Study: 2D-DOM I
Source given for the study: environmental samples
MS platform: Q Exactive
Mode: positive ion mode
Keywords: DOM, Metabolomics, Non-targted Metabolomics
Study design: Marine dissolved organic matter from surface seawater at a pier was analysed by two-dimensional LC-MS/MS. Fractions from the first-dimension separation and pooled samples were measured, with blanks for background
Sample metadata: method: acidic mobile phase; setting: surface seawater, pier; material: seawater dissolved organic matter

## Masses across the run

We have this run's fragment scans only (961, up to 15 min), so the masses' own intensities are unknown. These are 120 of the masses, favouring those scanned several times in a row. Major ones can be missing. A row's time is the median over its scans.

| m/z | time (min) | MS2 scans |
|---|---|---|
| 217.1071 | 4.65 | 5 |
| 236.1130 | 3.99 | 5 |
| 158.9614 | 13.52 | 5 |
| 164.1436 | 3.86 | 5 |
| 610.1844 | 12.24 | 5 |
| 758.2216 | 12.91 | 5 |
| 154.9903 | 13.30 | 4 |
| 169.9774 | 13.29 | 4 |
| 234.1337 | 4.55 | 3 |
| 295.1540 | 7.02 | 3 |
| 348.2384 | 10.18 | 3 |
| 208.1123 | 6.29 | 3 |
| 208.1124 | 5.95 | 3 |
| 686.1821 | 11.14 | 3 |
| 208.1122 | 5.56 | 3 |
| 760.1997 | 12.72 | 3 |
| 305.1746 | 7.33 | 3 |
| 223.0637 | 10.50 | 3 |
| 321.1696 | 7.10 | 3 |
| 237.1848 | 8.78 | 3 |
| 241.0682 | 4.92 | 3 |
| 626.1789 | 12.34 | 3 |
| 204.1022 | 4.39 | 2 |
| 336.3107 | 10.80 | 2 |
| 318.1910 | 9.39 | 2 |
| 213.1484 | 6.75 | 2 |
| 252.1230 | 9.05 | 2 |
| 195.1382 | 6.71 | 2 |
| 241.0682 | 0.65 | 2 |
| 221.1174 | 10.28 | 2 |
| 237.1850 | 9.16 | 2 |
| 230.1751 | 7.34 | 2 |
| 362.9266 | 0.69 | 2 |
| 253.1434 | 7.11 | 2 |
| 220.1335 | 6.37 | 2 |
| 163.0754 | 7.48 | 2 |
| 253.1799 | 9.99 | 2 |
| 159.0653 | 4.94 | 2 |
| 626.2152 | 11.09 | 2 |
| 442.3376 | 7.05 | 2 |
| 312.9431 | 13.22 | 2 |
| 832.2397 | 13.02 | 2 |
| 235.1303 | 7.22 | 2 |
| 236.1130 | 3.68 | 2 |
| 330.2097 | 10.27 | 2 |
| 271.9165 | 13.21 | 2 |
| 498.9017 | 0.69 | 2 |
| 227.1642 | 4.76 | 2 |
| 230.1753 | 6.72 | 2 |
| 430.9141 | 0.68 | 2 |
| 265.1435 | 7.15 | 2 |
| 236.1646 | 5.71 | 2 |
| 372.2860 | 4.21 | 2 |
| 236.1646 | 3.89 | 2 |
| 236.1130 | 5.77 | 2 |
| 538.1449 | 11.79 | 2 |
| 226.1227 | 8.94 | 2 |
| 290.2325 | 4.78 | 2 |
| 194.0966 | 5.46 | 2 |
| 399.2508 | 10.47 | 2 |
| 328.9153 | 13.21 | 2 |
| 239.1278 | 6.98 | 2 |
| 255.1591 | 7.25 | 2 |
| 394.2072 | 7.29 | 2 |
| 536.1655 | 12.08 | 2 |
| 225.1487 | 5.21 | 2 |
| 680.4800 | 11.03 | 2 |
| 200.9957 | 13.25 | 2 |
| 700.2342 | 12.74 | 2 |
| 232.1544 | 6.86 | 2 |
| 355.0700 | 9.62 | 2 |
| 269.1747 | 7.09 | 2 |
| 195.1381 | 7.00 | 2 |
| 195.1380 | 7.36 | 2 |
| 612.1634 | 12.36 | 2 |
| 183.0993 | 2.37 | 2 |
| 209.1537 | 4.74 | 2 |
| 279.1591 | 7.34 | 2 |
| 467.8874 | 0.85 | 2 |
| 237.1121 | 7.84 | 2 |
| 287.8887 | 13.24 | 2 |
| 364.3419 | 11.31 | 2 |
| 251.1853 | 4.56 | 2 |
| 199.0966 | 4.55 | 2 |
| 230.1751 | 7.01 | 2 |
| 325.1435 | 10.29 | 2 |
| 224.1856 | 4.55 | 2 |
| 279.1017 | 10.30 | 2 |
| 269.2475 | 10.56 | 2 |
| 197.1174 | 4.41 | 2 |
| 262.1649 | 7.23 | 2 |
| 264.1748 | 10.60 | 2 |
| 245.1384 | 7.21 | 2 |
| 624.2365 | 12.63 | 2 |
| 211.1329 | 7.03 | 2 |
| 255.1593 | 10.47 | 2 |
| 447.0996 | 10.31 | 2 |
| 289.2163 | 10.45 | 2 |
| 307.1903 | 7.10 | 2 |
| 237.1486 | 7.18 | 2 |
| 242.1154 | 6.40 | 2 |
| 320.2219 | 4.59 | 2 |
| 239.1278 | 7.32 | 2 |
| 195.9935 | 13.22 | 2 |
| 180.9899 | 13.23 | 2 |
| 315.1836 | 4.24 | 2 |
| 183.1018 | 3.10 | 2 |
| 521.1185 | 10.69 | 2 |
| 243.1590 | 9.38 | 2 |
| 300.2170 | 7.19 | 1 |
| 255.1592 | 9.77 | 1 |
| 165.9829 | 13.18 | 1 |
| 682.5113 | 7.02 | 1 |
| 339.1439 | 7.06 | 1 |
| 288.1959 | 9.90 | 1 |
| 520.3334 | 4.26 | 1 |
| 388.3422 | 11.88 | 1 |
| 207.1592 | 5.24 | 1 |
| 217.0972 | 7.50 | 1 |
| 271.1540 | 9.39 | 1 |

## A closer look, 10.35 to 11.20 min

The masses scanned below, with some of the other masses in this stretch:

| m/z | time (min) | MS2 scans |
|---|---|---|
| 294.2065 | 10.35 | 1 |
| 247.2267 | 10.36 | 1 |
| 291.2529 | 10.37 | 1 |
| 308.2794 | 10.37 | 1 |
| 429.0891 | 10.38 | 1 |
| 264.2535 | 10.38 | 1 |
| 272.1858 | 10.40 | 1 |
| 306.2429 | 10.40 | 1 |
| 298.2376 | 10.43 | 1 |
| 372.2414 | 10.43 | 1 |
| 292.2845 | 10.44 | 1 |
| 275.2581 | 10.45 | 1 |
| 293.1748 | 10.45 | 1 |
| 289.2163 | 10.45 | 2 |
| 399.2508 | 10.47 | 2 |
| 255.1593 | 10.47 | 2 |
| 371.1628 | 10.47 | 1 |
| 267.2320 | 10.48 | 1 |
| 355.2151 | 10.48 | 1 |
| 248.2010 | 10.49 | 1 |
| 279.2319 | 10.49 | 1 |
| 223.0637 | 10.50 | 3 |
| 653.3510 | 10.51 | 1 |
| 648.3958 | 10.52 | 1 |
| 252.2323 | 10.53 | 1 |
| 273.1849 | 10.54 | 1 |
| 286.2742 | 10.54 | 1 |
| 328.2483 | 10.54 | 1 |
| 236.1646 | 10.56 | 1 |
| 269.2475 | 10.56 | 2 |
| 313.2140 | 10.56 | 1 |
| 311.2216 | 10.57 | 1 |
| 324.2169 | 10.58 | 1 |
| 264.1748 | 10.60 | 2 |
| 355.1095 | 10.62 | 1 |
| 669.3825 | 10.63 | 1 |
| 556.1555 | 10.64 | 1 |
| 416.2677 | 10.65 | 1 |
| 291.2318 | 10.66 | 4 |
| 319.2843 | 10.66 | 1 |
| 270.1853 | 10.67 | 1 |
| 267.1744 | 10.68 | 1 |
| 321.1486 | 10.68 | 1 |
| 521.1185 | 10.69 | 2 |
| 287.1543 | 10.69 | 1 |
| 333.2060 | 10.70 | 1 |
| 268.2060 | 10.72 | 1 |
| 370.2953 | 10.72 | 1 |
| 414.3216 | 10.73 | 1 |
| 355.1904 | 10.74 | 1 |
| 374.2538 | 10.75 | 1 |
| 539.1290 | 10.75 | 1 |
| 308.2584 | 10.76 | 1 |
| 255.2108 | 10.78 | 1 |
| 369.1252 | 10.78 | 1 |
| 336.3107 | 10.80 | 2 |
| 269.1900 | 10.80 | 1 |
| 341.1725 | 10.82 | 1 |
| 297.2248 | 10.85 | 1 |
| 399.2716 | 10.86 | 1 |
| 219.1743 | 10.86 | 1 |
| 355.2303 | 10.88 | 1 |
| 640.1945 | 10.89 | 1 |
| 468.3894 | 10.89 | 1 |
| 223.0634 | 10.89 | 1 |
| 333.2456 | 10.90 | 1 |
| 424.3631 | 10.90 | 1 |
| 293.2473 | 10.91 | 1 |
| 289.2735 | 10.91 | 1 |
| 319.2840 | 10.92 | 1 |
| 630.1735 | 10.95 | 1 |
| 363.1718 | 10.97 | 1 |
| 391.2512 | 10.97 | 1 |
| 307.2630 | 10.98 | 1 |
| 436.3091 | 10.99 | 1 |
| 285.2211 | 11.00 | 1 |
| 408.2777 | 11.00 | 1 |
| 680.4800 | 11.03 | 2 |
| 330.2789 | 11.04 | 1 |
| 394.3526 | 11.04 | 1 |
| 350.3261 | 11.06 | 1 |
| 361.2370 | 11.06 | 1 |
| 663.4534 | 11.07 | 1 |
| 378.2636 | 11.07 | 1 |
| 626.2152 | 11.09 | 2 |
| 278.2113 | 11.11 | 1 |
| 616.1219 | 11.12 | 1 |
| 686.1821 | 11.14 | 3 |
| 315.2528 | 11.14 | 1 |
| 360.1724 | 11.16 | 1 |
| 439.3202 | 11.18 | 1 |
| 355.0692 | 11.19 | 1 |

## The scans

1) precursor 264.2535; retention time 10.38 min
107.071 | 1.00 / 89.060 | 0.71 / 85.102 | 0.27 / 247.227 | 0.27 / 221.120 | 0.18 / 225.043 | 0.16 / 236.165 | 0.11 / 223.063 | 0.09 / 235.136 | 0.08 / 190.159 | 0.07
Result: Best ion formula, uncertain: C14H34NO3+. Another ion of the same compound would help confirm this.
Assigned peaks:
85.102 C6H13+
107.071 C4H11O3+
247.227 C14H31O3+ (NH3 lost)

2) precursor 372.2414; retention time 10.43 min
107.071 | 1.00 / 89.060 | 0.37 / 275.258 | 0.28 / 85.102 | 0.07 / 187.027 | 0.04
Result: [M+NH4]+ of C16H34O6S; probably 2-(2-dodecoxyethoxy)ethyl hydrogen sulfate, CCCCCCCCCCCCOCCOCCOS(=O)(=O)O or a near isomer. Class: Organic sulfuric acids and derivatives.
Assigned peaks:
85.102 C6H13+
89.060 C4H9O2+
107.071 C4H11O3+
275.258 C16H35O3+ (H3NO3S lost)

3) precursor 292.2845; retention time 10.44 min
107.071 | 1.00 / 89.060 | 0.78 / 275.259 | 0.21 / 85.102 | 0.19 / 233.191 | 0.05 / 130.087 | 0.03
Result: [M+NH4]+ of C16H34O3; a weak lead is 2-(2-dodecoxyethoxy)ethanol, CCCCCCCCCCCCOCCOCCO or something close to it. Class: Organooxygen compounds.
Assigned peaks:
85.102 C6H13+
107.071 C4H11O3+
275.259 C16H35O3+ (NH3 lost)

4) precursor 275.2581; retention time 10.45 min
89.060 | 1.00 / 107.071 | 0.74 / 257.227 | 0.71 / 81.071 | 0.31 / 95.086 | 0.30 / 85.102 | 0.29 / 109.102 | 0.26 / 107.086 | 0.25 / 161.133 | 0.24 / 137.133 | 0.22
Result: Elutes with scan 3, and together they fit one molecule, C16H34O3, as [M+NH4]+ there and [M+H]+ here. So this ion is probably C16H35O3+.
Assigned peaks:
81.071 C6H9+
85.102 C6H13+
95.086 C7H11+
107.071 C4H11O3+
107.086 C8H11+
109.102 C8H13+
137.133 C10H17+
Structure candidates for C16H34O3 [M+H]+, most likely first:
2-(2-dodecoxyethoxy)ethanol, CCCCCCCCCCCCOCCOCCO: 0.19
other: 0.81

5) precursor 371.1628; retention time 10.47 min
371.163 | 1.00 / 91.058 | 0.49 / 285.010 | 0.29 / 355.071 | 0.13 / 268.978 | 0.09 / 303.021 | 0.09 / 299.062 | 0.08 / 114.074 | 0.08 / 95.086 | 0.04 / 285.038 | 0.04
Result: Reads as siloxane background ion.

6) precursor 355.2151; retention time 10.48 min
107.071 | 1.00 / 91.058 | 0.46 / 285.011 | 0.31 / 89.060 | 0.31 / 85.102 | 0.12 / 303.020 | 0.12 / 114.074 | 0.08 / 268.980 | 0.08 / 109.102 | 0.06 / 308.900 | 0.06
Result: Elutes with scan 2, and together they fit one molecule, C16H34O6S, as [M+NH4]+ there and [M+H]+ here. [M+H]+ of C16H34O6S; a weak lead is 2-(2-dodecoxyethoxy)ethyl hydrogen sulfate, CCCCCCCCCCCCOCCOCCOS(=O)(=O)O or something close to it.
Assigned peaks:
85.102 C6H13+
89.060 C4H9O2+
91.058 C4H11S+
107.071 C4H11O3+
109.102 C8H13+

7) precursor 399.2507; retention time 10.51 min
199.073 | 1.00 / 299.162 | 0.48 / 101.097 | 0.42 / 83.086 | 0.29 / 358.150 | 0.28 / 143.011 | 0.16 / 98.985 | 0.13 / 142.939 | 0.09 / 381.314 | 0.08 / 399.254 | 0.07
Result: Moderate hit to Tri(butoxyethyl)phosphate, CCCCOCCOP(=O)(OCCOCCCC)OCCOCCCC; C18H39O7P as [M+H]+. The formula is firmer than the structure. Belongs to Organic phosphoric acids and derivatives.
Assigned peaks:
83.086 C6H11+
98.985 H4O4P+
101.097 C6H13O+
143.011 C2H8O5P+
199.073 C6H16O5P+
299.162 C12H28O6P+
399.254 precursor

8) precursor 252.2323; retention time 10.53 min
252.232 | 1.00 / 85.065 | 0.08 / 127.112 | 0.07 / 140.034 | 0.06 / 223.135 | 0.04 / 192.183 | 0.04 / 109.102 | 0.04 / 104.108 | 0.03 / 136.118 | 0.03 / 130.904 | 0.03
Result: Best ion formula, uncertain: C16H30NO+.

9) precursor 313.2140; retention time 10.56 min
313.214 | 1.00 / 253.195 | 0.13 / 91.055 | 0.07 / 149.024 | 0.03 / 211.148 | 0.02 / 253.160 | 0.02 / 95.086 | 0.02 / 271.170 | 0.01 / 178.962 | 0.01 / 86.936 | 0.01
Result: Likely formula C19H30O2 ([M+Na]+, ion C19H30NaO2+). Class: Steroids and steroid derivatives. Another ion of the same compound would help confirm this.
Assigned peaks:
91.055 C7H7+
95.086 C7H11+
211.148 C16H19+
253.195 C19H25+
313.214 precursor

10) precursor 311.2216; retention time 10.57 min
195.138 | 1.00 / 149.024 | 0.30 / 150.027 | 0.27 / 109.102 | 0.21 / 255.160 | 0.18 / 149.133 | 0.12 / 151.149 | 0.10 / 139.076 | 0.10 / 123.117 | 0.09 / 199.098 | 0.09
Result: Likely formula C18H30O4 ([M+H]+, ion C18H31O4+).
Assigned peaks:
109.102 C8H13+
123.117 C9H15+
139.076 C8H11O2+
149.133 C11H17+
151.149 C11H19+
195.138 C12H19O2+
255.160 C14H23O4+ (C4H8 lost)

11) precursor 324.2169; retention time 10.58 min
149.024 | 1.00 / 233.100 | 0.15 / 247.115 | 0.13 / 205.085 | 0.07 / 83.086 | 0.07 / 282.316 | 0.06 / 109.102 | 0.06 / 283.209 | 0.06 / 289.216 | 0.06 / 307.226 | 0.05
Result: Likely formula C18H26O4 ([M+NH4]+, ion C18H30NO4+). Class: Benzene and substituted derivatives. A better scan would help confirm this.
Assigned peaks:
83.086 C6H11+
109.102 C8H13+
149.024 C8H5O3+

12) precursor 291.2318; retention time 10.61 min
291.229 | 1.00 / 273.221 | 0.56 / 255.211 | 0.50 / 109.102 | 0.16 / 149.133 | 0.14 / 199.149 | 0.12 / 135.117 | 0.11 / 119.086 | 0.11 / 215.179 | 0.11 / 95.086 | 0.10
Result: C19H30O2, [M+H]+: Androsterone or an isomer (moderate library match). CC12CCC3C(CCC4CC(O)CCC43C)C1CCC2=O Alternative with the same formula: Dihydrotestosterone (CC12CCC3C(CCC4CC(=O)CCC43C)C1CCC2O). Compound class: Lipids and lipid-like molecules > Steroids and steroid derivatives.
Assigned peaks:
95.086 C7H11+
109.102 C8H13+
119.086 C9H11+
135.117 C10H15+
149.133 C11H17+
215.179 C16H23+ (C3H8O2 lost)
255.211 C19H27+ (2 H2O lost)
273.221 C19H29O+ (H2O lost)
291.229 precursor

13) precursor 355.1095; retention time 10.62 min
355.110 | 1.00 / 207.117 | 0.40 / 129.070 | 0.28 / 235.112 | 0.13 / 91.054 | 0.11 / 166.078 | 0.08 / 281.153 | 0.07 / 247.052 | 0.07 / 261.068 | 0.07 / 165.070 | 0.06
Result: Ranked ion formulas (unconfirmed): C20H20O4P+, score 0.79; C21H20ClO3+, score 0.18. The first would be C20H19O4P as [M+H]+. Assuming C20H20O4P+: fragment formulas: 261.068 C14H14O3P+, 247.052 C13H12O3P+, 235.112 C17H15O+, 207.117 C16H15+, 165.070 C13H9+, 129.070 C10H9+, 91.054 C7H7+.

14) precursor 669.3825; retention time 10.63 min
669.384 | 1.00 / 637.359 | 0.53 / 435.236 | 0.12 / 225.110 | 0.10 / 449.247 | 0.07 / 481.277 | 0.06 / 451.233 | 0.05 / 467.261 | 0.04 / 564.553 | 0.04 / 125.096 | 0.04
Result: Ranked ion formulas (unconfirmed): C33H58NaO12+, score 0.36. Precursor loses CH4O to 637.359. Low-mass fragments fit 125.096 C8H13O+.

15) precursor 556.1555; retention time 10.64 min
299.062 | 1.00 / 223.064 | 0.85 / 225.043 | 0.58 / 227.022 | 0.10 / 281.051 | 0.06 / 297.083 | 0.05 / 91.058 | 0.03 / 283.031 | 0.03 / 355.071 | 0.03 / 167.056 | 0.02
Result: Reads as siloxane background ion.

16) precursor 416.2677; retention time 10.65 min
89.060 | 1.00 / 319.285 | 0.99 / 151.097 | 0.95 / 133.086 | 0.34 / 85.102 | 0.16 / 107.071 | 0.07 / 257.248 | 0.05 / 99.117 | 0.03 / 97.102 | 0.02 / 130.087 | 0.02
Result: [M+NH4]+ of C18H38O7S; probably 2-[2-(2-dodecoxyethoxy)ethoxy]ethyl hydrogen sulfate, CCCCCCCCCCCCOCCOCCOCCOS(=O)(=O)O or a near isomer. Class: Organic sulfuric acids and derivatives.
Assigned peaks:
85.102 C6H13+
89.060 C4H9O2+
107.071 C4H11O3+
133.086 C6H13O3+
151.097 C6H15O4+
257.248 C16H33O2+
319.285 C18H39O4+ (H3NO3S lost)

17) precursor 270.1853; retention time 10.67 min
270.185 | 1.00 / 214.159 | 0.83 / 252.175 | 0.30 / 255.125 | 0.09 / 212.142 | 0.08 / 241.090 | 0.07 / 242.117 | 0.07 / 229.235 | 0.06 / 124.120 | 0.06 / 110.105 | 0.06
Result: Best ion formula, uncertain: C18H24NO+. This spectrum alone may not be enough to confirm it.
Assigned peaks:
214.159 C15H20N+ (C3H4O lost)
252.175 C18H22N+ (H2O lost)
270.185 precursor

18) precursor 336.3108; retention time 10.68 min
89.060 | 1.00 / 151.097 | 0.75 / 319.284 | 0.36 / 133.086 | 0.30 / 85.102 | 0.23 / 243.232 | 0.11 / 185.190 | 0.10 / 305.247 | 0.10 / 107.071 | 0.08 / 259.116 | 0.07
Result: [M+NH4]+ of C18H38O4; probably Triethylene Glycol Monododecyl Ether, CCCCCCCCCCCCOCCOCCOCCO or a near isomer. Class: Organooxygen compounds.
Assigned peaks:
85.102 C6H13+
107.071 C4H11O3+
151.097 C6H15O4+
243.232 C15H31O2+
319.284 C18H39O4+ (NH3 lost)

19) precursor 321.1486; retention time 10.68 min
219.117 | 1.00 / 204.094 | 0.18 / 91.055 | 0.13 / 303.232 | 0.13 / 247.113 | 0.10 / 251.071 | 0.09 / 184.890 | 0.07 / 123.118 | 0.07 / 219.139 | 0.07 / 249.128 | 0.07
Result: Best ion formula, uncertain: C21H21O3+.
Assigned peaks:
91.055 C7H7+
123.118 C9H15+
204.094 C16H12+•
219.117 C17H15+
247.113 C18H15O+ (C3H6O2 lost)
249.128 C18H17O+ (C3H4O2 lost)
251.071 C16H11O3+ (C5H10 lost)

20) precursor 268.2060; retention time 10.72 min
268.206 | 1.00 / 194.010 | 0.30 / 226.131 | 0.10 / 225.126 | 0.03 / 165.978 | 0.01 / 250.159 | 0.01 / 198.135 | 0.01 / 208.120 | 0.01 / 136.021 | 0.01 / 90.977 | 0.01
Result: Best ion formula, uncertain: C19H26N+. Another ion of the same compound would help confirm this.

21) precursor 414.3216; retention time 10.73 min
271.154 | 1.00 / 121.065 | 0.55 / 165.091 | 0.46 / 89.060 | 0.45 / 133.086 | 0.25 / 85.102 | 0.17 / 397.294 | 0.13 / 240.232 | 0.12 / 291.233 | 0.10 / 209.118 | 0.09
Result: Likely formula C23H40O5 ([M+NH4]+, ion C23H44NO5+).
Assigned peaks:
85.102 C6H13+
121.065 C8H9O+
165.091 C10H13O2+
209.118 C12H17O3+
240.232 C15H30NO+
271.154 C14H23O5+

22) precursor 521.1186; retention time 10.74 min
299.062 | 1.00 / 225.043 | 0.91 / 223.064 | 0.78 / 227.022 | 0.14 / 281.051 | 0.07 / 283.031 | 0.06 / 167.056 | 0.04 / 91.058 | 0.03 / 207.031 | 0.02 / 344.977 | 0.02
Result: Reads as siloxane background ion.

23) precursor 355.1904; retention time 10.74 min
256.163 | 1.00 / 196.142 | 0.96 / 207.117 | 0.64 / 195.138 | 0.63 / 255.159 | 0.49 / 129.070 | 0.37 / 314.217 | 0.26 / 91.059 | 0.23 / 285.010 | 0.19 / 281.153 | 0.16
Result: Likely formula C22H26O4 ([M+H]+, ion C22H27O4+).

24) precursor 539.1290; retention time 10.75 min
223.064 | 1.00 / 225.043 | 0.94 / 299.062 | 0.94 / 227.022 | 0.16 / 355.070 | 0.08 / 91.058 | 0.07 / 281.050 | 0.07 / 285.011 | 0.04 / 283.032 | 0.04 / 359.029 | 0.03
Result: Reads as siloxane background ion.

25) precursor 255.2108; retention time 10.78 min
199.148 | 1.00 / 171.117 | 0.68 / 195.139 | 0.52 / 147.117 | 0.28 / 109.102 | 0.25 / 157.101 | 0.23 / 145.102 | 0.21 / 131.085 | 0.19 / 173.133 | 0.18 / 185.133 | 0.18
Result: Precursor loses C4H8 to 199.148. Low-mass fragments fit 173.133 C13H17+, 171.117 C13H15+, 157.101 C12H13+, 147.117 C11H15+, 145.102 C11H13+, 109.102 C8H13+.

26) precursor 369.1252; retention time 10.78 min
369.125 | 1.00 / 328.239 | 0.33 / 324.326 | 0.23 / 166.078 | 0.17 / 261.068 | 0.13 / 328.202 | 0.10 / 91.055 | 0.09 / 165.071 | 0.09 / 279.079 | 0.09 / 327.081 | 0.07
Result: The ion is C21H22O4P+. A better scan would help confirm this.

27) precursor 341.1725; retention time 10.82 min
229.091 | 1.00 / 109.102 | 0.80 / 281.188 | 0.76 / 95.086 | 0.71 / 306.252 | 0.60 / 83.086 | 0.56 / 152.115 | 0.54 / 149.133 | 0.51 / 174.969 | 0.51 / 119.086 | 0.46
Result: Best ion formula, uncertain: C16H30KO5+. Another ion of the same compound would help confirm this.
Assigned peaks:
83.086 C6H11+
95.086 C7H11+
109.102 C8H13+
119.086 C9H11+
149.133 C11H17+

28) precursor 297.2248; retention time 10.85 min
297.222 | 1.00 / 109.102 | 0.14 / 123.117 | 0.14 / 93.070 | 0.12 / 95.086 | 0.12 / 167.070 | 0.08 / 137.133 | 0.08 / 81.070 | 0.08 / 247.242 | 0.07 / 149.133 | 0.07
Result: Ranked ion formulas (unconfirmed): C18H33OS+, score 0.39. Low-mass fragments fit 149.133 C11H17+, 137.133 C10H17+, 123.117 C9H15+, 109.102 C8H13+, 95.086 C7H11+, 93.070 C7H9+, 81.070 C6H9+.

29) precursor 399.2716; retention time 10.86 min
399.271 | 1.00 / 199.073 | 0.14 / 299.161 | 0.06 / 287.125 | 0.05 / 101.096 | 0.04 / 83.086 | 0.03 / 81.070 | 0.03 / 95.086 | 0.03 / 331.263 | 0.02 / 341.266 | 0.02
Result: Best ion formula, uncertain: C20H40NaO6+. Another ion of the same compound would help confirm this.
Assigned peaks:
81.070 C6H9+
83.086 C6H11+
95.086 C7H11+
101.096 C6H13O+
341.266 C18H38NaO4+ (C2H2O2 lost)
399.271 precursor

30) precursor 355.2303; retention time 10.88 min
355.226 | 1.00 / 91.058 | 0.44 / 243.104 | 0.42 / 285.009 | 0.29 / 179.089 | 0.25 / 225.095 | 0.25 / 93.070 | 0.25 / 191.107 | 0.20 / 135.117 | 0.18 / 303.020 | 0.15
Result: Low-mass fragments fit 135.117 C10H15+, 93.070 C7H9+.

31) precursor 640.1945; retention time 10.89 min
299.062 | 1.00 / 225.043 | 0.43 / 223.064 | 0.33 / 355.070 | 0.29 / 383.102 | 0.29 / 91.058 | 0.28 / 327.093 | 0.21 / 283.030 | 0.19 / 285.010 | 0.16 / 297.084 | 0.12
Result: Reads as siloxane background ion.

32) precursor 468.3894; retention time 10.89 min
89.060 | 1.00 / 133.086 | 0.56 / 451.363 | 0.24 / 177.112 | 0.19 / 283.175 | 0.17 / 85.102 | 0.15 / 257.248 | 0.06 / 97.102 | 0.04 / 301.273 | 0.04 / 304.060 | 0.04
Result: Likely formula C24H50O7 ([M+NH4]+, ion C24H54NO7+). Class: Organooxygen compounds.
Assigned peaks:
85.102 C6H13+
97.102 C7H13+
257.248 C16H33O2+
451.363 C24H51O7+ (NH3 lost)
Structure candidates for C24H50O7 [M+NH4]+, most likely first:
Hexaethylene glycol monododecyl ether, CCCCCCCCCCCCOCCOCCOCCOCCOCCOCCO: 0.38
CCCCCCCCCCC(C)OCCOCCOCCOCCOCCOCCO (in silico): 0.05
other: 0.57

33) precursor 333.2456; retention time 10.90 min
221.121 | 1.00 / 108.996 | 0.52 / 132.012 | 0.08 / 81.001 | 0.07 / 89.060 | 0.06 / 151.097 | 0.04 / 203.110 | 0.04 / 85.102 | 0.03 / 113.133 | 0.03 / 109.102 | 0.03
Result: Ranked ion formulas (unconfirmed): C18H37O3S+, score 0.85. The first would be C18H36O3S as [M+H]+. Assuming C18H37O3S+: peaks explained: 221.121 C10H21O3S+, 108.996 C2H5O3S+, 81.001 CH5O2S+.

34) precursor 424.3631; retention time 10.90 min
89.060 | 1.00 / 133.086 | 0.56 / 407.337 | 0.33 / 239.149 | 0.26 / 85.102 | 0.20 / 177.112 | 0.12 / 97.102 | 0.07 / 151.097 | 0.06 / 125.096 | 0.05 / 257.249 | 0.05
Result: [M+NH4]+ of C22H46O6; probably Laureth-5, CCCCCCCCCCCCOCCOCCOCCOCCOCCO or a near isomer. Class: Organooxygen compounds.
Assigned peaks:
85.102 C6H13+
97.102 C7H13+
125.096 C8H13O+
151.097 C6H15O4+
239.149 C10H23O6+
407.337 C22H47O6+ (NH3 lost)

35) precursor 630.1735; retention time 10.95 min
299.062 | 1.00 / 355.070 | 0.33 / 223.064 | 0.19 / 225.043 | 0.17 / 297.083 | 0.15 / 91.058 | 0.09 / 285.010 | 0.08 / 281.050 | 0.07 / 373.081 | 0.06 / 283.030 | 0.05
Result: Reads as siloxane background ion.

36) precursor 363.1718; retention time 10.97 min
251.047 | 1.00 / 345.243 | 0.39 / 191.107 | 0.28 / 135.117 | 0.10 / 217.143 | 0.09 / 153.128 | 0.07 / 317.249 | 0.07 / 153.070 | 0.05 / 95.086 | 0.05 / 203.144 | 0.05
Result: [M+H]+ of C20H27O4P: 2-Ethylhexyl diphenyl phosphate, CCCCC(CC)COP(=O)(Oc1ccccc1)Oc1ccccc1, or an isomer much like it. Class: Organic phosphoric acids and derivatives.
Assigned peaks:
95.086 C7H11+
135.117 C10H15+
153.070 C12H9+
153.128 C10H17O+
203.144 C14H19O+
251.047 C12H12O4P+
Structure candidates for C20H27O4P [M+H]+, most likely first:
2-Ethylhexyl diphenyl phosphate, CCCCC(CC)COP(=O)(Oc1ccccc1)Oc1ccccc1: 0.43
other: 0.57

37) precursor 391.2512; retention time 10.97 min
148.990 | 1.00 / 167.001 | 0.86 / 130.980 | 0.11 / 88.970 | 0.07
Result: Likely formula C20H38O5S ([M+H]+, ion C20H39O5S+).
Assigned peaks:
88.970 C2HO2S+
130.980 C4H3O3S+
148.990 C4H5O4S+
167.001 C4H7O5S+
Structure candidates for C20H38O5S [M+H]+, most likely first:
CCCCC(CC)COC(=O)CS(=O)CC(=O)OCC(CC)CCCC (in silico): 0.13
bis(2-ethylhexyl) 2-hydroxysulfanylbutanedioate, CCCCC(CC)COC(=O)CC(SO)C(=O)OCC(CC)CCCC: 0.04
other: 0.83

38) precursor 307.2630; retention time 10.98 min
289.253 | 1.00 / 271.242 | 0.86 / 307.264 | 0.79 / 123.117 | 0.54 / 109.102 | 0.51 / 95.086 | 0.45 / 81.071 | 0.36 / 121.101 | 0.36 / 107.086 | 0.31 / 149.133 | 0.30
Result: The ion is C20H35O2+.
Assigned peaks:
81.071 C6H9+
95.086 C7H11+
107.086 C8H11+
109.102 C8H13+
121.101 C9H13+
123.117 C9H15+
149.133 C11H17+
271.242 C20H31+ (2 H2O lost)
289.253 C20H33O+ (H2O lost)
307.264 precursor

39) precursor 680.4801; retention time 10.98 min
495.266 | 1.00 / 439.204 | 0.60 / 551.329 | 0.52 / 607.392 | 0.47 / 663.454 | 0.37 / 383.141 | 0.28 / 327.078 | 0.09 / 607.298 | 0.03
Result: Likely Tris(2,4-di-tert-butylphenyl)phosphate, CC(C)(C)c1ccc(OP(=O)(Oc2ccc(C(C)(C)C)cc2C(C)(C)C)Oc2ccc(C(C)(C)C)cc2C(C)(C)C)c(C(C)(C)C)c1 (C42H63O4P, [M+NH4]+). Class: Organic phosphoric acids and derivatives.
Assigned peaks:
327.078 C18H16O4P+
383.141 C22H24O4P+
439.204 C26H32O4P+
495.266 C30H40O4P+
551.329 C34H48O4P+
607.392 C38H56O4P+ (C4H11N lost)
663.454 C42H64O4P+ (NH3 lost)
Structure candidates for C42H63O4P [M+NH4]+, most likely first:
Tris(2,4-di-tert-butylphenyl)phosphate, CC(C)(C)c1ccc(OP(=O)(Oc2ccc(C(C)(C)C)cc2C(C)(C)C)Oc2ccc(C(C)(C)C)cc2C(C)(C)C)c(C(C)(C)C)c1: 0.84
other: 0.16

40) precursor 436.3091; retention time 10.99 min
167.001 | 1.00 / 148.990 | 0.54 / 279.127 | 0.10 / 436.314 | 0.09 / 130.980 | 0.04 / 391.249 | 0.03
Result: Best ion formula, uncertain: C22H46NO5S+.
Assigned peaks:
148.990 C4H5O4S+
167.001 C4H7O5S+
279.127 C12H23O5S+
436.314 precursor

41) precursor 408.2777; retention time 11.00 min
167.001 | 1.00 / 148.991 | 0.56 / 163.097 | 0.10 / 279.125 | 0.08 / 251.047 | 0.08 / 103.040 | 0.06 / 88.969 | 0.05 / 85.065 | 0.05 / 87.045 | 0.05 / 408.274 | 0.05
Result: Appears at about the same time as scan 37, and together they fit one molecule, C20H38O5S, as [M+H]+ there and [M+NH4]+ here. So this ion is probably C20H42NO5S+.
Assigned peaks:
85.065 C5H9O+
87.045 C4H7O2+
88.969 C2HO2S+
103.040 C4H7O3+
148.991 C4H5O4S+
163.097 C7H15O4+
167.001 C4H7O5S+
408.274 precursor

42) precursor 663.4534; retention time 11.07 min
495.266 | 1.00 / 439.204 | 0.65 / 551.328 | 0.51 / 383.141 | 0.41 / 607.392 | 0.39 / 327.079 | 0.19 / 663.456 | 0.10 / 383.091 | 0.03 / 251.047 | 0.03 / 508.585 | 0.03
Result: Elutes with scan 39, and together they fit one molecule, C42H63O4P, as [M+NH4]+ there and [M+H]+ here. [M+H]+, C42H63O4P, CC(C)(C)c1ccc(OP(=O)(Oc2ccc(C(C)(C)C)cc2C(C)(C)C)Oc2ccc(C(C)(C)C)cc2C(C)(C)C)c(C(C)(C)C)c1, Tris(2,4-di-tert-butylphenyl)phosphate [level 2]. (Organic acids and derivatives / Organic phosphoric acids and derivatives).
Assigned peaks:
383.141 C22H24O4P+
439.204 C26H32O4P+
495.266 C30H40O4P+
551.328 C34H48O4P+
607.392 C38H56O4P+ (C4H8 lost)
663.456 precursor

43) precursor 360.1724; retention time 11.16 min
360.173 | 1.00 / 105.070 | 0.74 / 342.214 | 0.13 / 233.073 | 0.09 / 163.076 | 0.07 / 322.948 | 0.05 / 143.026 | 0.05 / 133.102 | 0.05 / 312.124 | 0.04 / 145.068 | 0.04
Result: Ranked ion formulas (unconfirmed): C20H27NO3P+, score 0.52; C21H27ClNO2+, score 0.13. The first would be C20H26NO3P as [M+H]+. Assuming C20H27NO3P+: fragment formulas: 133.102 C10H13+, 105.070 C8H9+.

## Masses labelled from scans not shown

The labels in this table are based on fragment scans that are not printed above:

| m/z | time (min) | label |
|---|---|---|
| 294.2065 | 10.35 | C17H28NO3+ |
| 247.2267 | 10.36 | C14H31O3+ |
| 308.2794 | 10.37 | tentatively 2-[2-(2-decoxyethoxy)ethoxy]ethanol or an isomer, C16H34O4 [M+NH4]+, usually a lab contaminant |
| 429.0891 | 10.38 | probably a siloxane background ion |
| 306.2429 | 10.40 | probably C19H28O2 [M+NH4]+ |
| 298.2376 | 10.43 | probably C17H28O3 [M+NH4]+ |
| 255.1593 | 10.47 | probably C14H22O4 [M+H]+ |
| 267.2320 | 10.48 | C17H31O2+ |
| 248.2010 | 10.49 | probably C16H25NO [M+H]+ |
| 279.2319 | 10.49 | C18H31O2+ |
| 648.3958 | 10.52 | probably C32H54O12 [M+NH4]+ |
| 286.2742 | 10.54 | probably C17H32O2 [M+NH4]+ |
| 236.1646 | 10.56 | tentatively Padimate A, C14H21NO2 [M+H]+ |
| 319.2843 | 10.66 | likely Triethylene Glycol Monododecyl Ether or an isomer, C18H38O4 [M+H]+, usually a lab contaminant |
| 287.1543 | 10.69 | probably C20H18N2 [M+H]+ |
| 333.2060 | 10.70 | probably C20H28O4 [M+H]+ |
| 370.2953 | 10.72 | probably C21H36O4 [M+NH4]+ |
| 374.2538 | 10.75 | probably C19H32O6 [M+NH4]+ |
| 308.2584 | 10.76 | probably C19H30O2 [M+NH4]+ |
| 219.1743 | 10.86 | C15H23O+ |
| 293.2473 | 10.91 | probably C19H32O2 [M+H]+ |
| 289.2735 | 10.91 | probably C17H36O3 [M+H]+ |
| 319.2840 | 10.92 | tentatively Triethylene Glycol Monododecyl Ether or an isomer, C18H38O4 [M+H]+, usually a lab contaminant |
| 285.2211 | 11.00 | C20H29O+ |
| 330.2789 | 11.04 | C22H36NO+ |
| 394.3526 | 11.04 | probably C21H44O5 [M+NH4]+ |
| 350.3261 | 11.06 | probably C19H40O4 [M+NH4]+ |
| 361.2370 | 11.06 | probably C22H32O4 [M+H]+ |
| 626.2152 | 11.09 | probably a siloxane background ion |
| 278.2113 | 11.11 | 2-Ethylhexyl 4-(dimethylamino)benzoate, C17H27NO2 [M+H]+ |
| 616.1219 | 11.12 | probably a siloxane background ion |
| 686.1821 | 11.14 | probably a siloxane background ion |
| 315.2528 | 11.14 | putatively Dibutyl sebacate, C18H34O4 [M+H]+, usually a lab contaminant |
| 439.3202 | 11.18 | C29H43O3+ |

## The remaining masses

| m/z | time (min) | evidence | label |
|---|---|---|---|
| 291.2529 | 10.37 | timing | probably [M+H]+ of the molecule that gives 308.2794 (tentatively 2-[2-(2-decoxyethoxy)ethoxy]ethanol or an isomer), usually a lab contaminant |
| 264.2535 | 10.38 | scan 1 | tentatively C14H34NO3+ |
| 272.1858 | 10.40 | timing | probably [M+NH4]+ of the molecule that gives 255.1593 (C14H22O4) |
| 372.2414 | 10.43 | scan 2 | likely 2-(2-dodecoxyethoxy)ethyl hydrogen sulfate or an isomer, C16H34O6S [M+NH4]+, usually a lab contaminant |
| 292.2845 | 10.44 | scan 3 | tentatively 2-(2-dodecoxyethoxy)ethanol or an isomer, C16H34O3 [M+NH4]+, usually a lab contaminant |
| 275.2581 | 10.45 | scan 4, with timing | probably [M+H]+ of the molecule that gives 292.2845 (tentatively 2-(2-dodecoxyethoxy)ethanol or an isomer), usually a lab contaminant |
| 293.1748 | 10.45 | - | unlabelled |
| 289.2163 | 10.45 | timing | probably [M+H]+ of the molecule that gives 306.2429 (C19H28O2) |
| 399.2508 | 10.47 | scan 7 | tentatively Tri(butoxyethyl)phosphate or an isomer, C18H39O7P [M+H]+, usually a lab contaminant |
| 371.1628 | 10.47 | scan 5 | probably a siloxane background ion |
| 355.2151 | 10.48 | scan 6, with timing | probably [M+H]+ of the molecule that gives 372.2414 (likely 2-(2-dodecoxyethoxy)ethyl hydrogen sulfate or an isomer), usually a lab contaminant |
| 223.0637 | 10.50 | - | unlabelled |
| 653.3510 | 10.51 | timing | probably [M+Na]+ of the molecule that gives 648.3958 (C32H54O12) |
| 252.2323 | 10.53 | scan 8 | tentatively C16H30NO+ |
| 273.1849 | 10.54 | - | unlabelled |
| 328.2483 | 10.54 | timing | probably [M+NH4]+ of the molecule that gives 311.2216 (C18H30O4) |
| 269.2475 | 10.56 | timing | probably [M+H]+ of the molecule that gives 286.2742 (C17H32O2) |
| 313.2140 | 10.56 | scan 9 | probably C19H30O2 [M+Na]+ |
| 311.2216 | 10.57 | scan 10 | probably C18H30O4 [M+H]+ |
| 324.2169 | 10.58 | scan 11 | probably C18H26O4 [M+NH4]+ |
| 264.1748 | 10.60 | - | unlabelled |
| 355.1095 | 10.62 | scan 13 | unlabelled |
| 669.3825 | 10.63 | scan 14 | unlabelled |
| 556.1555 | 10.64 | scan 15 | probably a siloxane background ion |
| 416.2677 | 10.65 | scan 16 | likely 2-[2-(2-dodecoxyethoxy)ethoxy]ethyl hydrogen sulfate or an isomer, C18H38O7S [M+NH4]+, usually a lab contaminant |
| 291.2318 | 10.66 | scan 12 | tentatively Androsterone or an isomer, C19H30O2 [M+H]+ |
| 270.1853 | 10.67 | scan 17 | tentatively C18H24NO+ |
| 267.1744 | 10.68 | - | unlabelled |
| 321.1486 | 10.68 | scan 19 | tentatively C21H21O3+ |
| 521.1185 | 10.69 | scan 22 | probably a siloxane background ion |
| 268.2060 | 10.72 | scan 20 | tentatively C19H26N+ |
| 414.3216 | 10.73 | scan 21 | probably C23H40O5 [M+NH4]+ |
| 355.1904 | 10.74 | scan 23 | probably C22H26O4 [M+H]+ |
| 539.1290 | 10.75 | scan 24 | probably a siloxane background ion |
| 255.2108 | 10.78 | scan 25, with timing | probably [M+H-2H2O]+ of the molecule that gives 308.2584 (C19H30O2) |
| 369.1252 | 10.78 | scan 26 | probably C21H22O4P+ |
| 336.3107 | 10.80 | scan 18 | likely Triethylene Glycol Monododecyl Ether or an isomer, C18H38O4 [M+NH4]+, usually a lab contaminant |
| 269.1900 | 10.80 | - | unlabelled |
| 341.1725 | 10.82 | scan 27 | tentatively C16H30KO5+ |
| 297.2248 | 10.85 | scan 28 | unlabelled |
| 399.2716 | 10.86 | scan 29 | tentatively C20H40NaO6+ |
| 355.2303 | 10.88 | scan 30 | unlabelled |
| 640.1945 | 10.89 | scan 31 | probably a siloxane background ion |
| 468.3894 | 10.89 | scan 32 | probably C24H50O7 [M+NH4]+ |
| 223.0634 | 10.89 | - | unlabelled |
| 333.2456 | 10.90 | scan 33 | unlabelled |
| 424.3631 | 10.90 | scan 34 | likely Laureth-5 or an isomer, C22H46O6 [M+NH4]+, usually a lab contaminant |
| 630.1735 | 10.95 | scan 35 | probably a siloxane background ion |
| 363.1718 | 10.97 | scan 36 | 2-Ethylhexyl diphenyl phosphate or an isomer, C20H27O4P [M+H]+, usually a lab contaminant |
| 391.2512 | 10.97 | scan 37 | probably C20H38O5S [M+H]+ |
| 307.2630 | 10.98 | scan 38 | C20H35O2+ |
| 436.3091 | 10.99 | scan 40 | tentatively C22H46NO5S+ |
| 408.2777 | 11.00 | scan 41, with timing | probably [M+NH4]+ of the molecule that gives 391.2512 (C20H38O5S) |
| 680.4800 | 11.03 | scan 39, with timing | probably [M+NH4]+ of the molecule that gives 663.4534 (putatively Tris(2,4-di-tert-butylphenyl)phosphate), usually a lab contaminant |
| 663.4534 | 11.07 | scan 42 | putatively Tris(2,4-di-tert-butylphenyl)phosphate, C42H63O4P [M+H]+, usually a lab contaminant |
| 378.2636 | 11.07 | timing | probably [M+NH4]+ of the molecule that gives 361.2370 (C22H32O4) |
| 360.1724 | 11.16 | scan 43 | unlabelled |
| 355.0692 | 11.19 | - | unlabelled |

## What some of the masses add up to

- At 10.37 min, 2 masses probably come from one molecule, tentatively 2-[2-(2-decoxyethoxy)ethoxy]ethanol or an isomer (C16H34O4), usually a lab contaminant: 308.2794 [M+NH4]+ and 291.2529 [M+H]+.
- At 10.40 min, 2 masses probably come from one molecule, C19H28O2: 306.2429 [M+NH4]+ and 289.2163 [M+H]+.
- At 10.43 min, 2 masses probably come from one molecule, likely 2-(2-dodecoxyethoxy)ethyl hydrogen sulfate or an isomer (C16H34O6S), usually a lab contaminant: 372.2414 [M+NH4]+ and 355.2151 [M+H]+.
- At 10.44 min, 2 masses probably come from one molecule, tentatively 2-(2-dodecoxyethoxy)ethanol or an isomer (C16H34O3), usually a lab contaminant: 292.2845 [M+NH4]+ and 275.2581 [M+H]+.
- At 10.47 min, 2 masses probably come from one molecule, C14H22O4: 255.1593 [M+H]+ and 272.1858 [M+NH4]+.
- At 10.52 min, 2 masses probably come from one molecule, C32H54O12: 648.3958 [M+NH4]+ and 653.3510 [M+Na]+.
- At 10.54 min, 2 masses probably come from one molecule, C17H32O2: 286.2742 [M+NH4]+ and 269.2475 [M+H]+.
- At 10.57 min, 2 masses probably come from one molecule, C18H30O4: 311.2216 [M+H]+ and 328.2483 [M+NH4]+.
- At 10.76 min, 2 masses probably come from one molecule, C19H30O2: 308.2584 [M+NH4]+ and 255.2108 [M+H-2H2O]+.
- At 10.97 min, 2 masses probably come from one molecule, C20H38O5S: 391.2512 [M+H]+ and 408.2777 [M+NH4]+.
- At 11.06 min, 2 masses probably come from one molecule, C22H32O4: 361.2370 [M+H]+ and 378.2636 [M+NH4]+.
- At 11.07 min, 2 masses probably come from one molecule, putatively Tris(2,4-di-tert-butylphenyl)phosphate (C42H63O4P), usually a lab contaminant: 663.4534 [M+H]+ and 680.4800 [M+NH4]+.